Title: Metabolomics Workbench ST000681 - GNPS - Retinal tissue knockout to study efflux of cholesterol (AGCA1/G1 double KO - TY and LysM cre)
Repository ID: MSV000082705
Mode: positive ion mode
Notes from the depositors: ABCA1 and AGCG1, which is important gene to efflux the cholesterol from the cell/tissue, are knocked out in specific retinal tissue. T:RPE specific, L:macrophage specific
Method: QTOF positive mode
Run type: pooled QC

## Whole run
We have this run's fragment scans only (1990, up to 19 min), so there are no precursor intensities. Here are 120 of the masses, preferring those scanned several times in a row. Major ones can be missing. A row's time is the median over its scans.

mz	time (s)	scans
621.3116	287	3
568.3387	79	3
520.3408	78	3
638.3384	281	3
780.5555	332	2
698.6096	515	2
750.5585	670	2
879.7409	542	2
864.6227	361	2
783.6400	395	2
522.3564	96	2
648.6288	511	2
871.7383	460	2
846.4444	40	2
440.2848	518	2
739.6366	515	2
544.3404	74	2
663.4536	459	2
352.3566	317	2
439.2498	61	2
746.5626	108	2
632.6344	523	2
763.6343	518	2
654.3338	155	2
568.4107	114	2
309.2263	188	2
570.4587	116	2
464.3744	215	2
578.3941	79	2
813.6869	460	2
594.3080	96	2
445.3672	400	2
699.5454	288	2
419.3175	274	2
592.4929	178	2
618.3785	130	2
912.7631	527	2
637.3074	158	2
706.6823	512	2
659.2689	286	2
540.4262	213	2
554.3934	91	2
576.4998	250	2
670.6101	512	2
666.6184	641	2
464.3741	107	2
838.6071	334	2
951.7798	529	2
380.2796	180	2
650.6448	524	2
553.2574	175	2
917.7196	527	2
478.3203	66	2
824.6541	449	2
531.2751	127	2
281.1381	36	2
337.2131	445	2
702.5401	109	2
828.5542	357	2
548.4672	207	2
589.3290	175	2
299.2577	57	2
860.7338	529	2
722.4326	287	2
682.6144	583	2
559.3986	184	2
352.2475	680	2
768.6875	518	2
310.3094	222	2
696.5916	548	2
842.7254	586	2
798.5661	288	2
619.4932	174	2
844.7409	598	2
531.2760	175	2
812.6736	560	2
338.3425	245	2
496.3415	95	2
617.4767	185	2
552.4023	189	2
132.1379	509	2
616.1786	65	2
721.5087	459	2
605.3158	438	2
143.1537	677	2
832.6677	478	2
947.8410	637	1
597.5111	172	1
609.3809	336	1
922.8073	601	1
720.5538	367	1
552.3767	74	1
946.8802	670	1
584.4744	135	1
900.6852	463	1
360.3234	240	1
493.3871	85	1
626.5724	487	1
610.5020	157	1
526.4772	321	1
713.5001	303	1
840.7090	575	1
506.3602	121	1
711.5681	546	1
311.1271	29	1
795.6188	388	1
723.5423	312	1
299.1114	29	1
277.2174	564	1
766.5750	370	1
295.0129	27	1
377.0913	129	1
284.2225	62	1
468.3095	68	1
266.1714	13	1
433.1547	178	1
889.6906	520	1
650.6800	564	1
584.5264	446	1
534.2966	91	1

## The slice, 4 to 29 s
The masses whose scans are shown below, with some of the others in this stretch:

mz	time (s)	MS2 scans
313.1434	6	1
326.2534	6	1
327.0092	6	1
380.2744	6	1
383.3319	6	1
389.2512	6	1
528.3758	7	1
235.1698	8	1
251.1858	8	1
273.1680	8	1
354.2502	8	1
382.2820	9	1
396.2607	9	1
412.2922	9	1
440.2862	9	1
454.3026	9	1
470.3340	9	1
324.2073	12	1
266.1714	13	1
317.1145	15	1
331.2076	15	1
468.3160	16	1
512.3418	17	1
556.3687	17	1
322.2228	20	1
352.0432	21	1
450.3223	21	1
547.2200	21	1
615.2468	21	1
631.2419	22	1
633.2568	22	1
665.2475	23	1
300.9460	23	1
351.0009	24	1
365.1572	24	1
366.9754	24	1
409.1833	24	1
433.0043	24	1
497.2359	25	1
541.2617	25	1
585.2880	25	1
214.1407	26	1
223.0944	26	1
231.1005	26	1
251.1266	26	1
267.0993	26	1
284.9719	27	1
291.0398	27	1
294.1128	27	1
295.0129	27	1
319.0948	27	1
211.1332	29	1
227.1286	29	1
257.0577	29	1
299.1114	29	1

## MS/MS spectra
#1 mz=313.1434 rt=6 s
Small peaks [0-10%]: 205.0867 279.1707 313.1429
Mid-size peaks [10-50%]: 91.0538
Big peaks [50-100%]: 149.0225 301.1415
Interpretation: [M+H]+ of C19H20O4; probably Benzyl butyl phthalate, CCCCOC(=O)c1ccccc1C(=O)OCc1ccccc1 or a near isomer. Confidence 0.84.
Candidates for C19H20O4 [M+H]+, with the chance of each: Benzyl butyl phthalate, CCCCOC(=O)c1ccccc1C(=O)OCc1ccccc1 0.22; other 0.78
Peak formulas, by exact mass: m/z 91.0538 C7H7+; m/z 149.0225 C8H5O3+; m/z 205.0867 C12H13O3+; m/z 313.1429 C19H21O4+ (precursor)

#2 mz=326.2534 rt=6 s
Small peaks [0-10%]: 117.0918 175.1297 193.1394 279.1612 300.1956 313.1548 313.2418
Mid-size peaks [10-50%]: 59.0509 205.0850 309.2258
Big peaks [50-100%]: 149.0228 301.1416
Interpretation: Tentative composition C15H36NO6+. The call may need more than this one scan. Some main peaks are unassigned, so the spectrum may be mixed.

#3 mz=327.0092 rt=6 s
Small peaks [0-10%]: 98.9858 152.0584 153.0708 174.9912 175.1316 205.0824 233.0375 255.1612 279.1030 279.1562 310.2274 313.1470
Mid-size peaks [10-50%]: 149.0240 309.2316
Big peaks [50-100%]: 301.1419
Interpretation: Tentative composition C9H19Cl3O4P+. The call may need more than this one scan. Some main peaks are unassigned, so the spectrum may be mixed.

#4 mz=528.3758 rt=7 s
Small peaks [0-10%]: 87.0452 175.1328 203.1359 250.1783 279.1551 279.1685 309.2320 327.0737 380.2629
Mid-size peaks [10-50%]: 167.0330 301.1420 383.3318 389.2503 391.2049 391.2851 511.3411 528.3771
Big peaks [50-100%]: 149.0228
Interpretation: Tentative composition C25H54NO10+. The call may need more than this one scan.

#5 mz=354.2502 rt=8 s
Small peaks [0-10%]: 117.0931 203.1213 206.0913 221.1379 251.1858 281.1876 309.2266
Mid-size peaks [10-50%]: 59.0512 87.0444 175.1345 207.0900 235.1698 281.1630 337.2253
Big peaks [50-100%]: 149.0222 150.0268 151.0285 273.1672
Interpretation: Tentative composition C16H36NO7+. The call may need more than this one scan.

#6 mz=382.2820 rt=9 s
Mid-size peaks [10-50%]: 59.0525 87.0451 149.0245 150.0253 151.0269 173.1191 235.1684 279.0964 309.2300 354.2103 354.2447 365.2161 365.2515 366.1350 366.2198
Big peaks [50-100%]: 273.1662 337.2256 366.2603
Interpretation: Unassigned.

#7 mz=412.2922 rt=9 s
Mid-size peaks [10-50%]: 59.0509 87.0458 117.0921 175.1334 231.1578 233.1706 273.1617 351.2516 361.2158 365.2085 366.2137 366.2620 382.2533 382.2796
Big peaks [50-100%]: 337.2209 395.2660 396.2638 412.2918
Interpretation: Precursor loses NH3 to 395.2660, CH2O to 382.2796.

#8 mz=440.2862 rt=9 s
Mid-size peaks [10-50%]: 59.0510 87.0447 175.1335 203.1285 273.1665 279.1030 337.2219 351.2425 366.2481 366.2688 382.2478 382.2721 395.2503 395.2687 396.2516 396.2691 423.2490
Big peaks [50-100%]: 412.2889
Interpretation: Precursor loses CO to 412.2889. Fragments with one fitting formula: 87.0447 C4H7O2+.

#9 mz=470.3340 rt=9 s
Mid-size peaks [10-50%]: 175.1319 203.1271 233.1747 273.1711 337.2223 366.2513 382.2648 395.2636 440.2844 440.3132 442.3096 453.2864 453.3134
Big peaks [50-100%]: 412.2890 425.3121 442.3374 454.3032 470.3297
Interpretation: Precursor loses CO to 442.3374, CH3NO to 425.3121.

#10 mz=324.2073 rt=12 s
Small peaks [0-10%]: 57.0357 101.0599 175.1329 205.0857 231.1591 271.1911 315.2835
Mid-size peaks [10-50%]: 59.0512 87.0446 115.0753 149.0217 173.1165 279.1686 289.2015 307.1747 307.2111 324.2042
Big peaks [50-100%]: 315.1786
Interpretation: Fragments with one fitting formula: 101.0599 C5H9O2+, 87.0446 C4H7O2+.

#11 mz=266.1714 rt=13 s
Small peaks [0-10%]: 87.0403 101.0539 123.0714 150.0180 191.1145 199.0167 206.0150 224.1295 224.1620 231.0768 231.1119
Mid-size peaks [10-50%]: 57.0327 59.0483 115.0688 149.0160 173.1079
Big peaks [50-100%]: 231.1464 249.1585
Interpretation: Fragments with one fitting formula: 59.0483 C3H7O+, 57.0327 C3H5O+.

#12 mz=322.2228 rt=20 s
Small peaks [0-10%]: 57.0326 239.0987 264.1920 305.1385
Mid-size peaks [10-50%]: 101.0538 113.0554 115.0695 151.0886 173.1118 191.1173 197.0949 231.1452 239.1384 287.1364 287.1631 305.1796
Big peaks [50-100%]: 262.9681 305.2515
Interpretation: Tentative composition C15H32NO6+. The call may need more than this one scan.

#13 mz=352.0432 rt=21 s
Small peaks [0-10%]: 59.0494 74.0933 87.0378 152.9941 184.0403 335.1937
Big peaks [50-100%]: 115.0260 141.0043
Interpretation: [M+H]+ of C14H13N3O4S2; best candidate, uncertain: Meloxicam, Cc1cnc(NC(=O)C2=C(O)c3ccccc3S(=O)(=O)N2C)s1. Confidence 0.67.
Candidates for C14H13N3O4S2 [M+H]+, with the chance of each: Meloxicam, Cc1cnc(NC(=O)C2=C(O)c3ccccc3S(=O)(=O)N2C)s1 0.70; other 0.30
Peak formulas, by exact mass: m/z 59.0494 C3H7O+

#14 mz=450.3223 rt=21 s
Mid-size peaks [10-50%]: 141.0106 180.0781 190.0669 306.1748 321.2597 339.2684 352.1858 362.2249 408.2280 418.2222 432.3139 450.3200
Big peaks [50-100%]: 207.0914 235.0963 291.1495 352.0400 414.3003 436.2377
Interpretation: Ion C26H44NO5+, likely [M+H]+ of C26H43NO5; structure open. Some main peaks are unassigned, so the spectrum may be mixed.

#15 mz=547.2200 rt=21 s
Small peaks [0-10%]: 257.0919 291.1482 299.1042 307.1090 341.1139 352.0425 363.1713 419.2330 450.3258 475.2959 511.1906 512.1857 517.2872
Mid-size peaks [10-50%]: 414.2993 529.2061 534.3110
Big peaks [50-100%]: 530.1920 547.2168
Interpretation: Precursor loses NH3 to 530.1920, H2O to 529.2061.

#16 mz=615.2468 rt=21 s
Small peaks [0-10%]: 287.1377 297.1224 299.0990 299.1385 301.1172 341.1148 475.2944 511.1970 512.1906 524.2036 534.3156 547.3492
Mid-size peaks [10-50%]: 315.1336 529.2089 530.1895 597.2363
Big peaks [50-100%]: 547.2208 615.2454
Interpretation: Ion C33H35N4O8+, likely [M+H]+ of C33H34N4O8; structure open. Confidence 0.74.
Candidates for C33H34N4O8 [M+H]+, with the chance of each: COc1cc(-c2ccc(N3CCCN(c4ccc(-c5cc(OC)c(C(=O)O)c(OC)c5)cn4)CC3)nc2)cc(OC)c1C(=O)O 0.32; other 0.68
Peak formulas, by exact mass: m/z 287.1377 C16H19N2O3+; m/z 297.1224 C17H17N2O3+; m/z 299.0990 C11H15N4O6+; m/z 299.1385 C17H19N2O3+; m/z 301.1172 C16H17N2O4+; m/z 315.1336 C17H19N2O4+; m/z 511.1970 C29H27N4O5+; m/z 529.2089 C29H29N4O6+ loss of C4H6O2; m/z 530.1895 C29H28N3O7+ loss of C4H7NO; m/z 547.2208 C29H31N4O7+ loss of C4H4O; m/z 597.2363 C33H33N4O7+ loss of H2O; m/z 615.2454 C33H35N4O8+ (precursor)

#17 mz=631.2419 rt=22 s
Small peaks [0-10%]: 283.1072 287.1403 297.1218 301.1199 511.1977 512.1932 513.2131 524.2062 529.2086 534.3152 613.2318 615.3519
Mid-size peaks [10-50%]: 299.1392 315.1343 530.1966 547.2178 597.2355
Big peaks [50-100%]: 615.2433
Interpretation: Formula candidates: C36H36N2NaO7+ 0.28; C33H35N4O9+ 0.16.

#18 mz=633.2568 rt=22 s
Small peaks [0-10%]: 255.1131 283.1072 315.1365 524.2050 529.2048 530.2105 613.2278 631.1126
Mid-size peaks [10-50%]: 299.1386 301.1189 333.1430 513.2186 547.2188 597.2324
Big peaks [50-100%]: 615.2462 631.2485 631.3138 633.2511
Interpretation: Tentative composition C33H37N4O9+. This ion alone may not settle the call.

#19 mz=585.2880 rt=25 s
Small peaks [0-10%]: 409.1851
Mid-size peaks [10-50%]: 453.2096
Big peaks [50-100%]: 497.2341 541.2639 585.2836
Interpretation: Formula candidates: C27H46NaO12+ 0.11.

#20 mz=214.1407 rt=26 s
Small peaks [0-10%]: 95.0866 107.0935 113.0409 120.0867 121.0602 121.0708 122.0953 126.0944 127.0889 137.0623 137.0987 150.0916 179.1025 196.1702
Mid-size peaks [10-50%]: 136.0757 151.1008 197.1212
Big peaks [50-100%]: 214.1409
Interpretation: Tentative composition C9H21NNaO3+. This ion alone may not settle the call.

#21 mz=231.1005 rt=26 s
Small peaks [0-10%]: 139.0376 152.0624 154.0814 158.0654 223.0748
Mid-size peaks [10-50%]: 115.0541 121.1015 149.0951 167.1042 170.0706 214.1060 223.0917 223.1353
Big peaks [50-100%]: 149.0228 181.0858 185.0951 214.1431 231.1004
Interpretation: Precursor loses CH2O2 to 185.0951. Fragments with one fitting formula: 170.0706 C10H8N3+, 121.1015 C9H13+, 115.0541 C9H7+.

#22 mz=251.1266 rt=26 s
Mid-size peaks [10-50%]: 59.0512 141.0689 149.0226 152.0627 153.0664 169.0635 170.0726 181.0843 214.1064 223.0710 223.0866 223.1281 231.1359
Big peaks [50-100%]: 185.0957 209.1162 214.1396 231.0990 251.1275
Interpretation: Precursor loses C2H2O to 209.1162.

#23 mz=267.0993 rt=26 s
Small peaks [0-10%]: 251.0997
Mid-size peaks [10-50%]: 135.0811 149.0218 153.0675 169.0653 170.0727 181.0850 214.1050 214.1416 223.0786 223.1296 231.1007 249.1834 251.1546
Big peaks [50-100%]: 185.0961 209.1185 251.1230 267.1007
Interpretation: Fragments with one fitting formula: 135.0811 C9H11O+.

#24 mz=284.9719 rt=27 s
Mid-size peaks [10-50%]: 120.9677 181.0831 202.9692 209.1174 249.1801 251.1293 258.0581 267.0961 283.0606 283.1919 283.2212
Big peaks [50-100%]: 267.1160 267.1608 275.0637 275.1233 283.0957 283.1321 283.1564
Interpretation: Likely salt cluster ion: C6H9O6Na3K+. This scan alone may not settle the call. Confidence 0.86.

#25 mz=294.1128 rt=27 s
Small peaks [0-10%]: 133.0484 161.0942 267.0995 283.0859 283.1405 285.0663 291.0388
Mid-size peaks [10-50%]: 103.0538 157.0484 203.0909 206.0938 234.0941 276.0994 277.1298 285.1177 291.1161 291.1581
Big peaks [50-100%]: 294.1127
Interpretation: Tentative composition C18H16NO3+. This scan alone may not settle the call.

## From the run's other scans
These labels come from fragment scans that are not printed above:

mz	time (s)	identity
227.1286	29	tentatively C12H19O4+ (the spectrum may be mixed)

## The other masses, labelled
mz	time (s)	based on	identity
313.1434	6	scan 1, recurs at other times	likely Benzyl butyl phthalate or an isomer, C19H20O4 [M+H]+, usually a lab contaminant (perhaps background, or a peak's tail)
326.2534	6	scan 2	tentatively C15H36NO6+ (the spectrum may be mixed)
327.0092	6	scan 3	tentatively C9H19Cl3O4P+ (the spectrum may be mixed)
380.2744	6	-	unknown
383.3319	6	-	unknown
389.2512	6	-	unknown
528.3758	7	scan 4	tentatively C25H54NO10+
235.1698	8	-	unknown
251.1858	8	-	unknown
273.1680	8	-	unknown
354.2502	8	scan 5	tentatively C16H36NO7+
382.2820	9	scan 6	unknown
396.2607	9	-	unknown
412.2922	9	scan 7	unknown
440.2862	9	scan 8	unknown
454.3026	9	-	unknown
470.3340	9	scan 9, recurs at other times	unknown (perhaps background, or a peak's tail)
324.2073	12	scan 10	unknown
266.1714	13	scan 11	unknown
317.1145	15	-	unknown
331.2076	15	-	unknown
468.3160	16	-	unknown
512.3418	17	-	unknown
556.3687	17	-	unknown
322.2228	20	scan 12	tentatively C15H32NO6+
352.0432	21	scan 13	tentatively Meloxicam, C14H13N3O4S2 [M+H]+
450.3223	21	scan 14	probably C26H43NO5 [M+H]+ (the spectrum may be mixed)
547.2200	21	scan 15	unknown
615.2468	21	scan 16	probably C33H34N4O8 [M+H]+
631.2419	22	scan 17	unknown
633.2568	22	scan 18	tentatively C33H37N4O9+
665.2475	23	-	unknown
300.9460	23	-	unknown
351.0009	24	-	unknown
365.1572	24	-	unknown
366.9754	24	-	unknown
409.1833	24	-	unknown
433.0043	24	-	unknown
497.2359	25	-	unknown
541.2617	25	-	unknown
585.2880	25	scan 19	unknown
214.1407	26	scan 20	tentatively C9H21NNaO3+
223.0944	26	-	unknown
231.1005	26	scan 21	unknown
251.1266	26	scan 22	unknown
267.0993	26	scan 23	unknown
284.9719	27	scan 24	probably a salt cluster ion
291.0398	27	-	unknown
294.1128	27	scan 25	tentatively C18H16NO3+
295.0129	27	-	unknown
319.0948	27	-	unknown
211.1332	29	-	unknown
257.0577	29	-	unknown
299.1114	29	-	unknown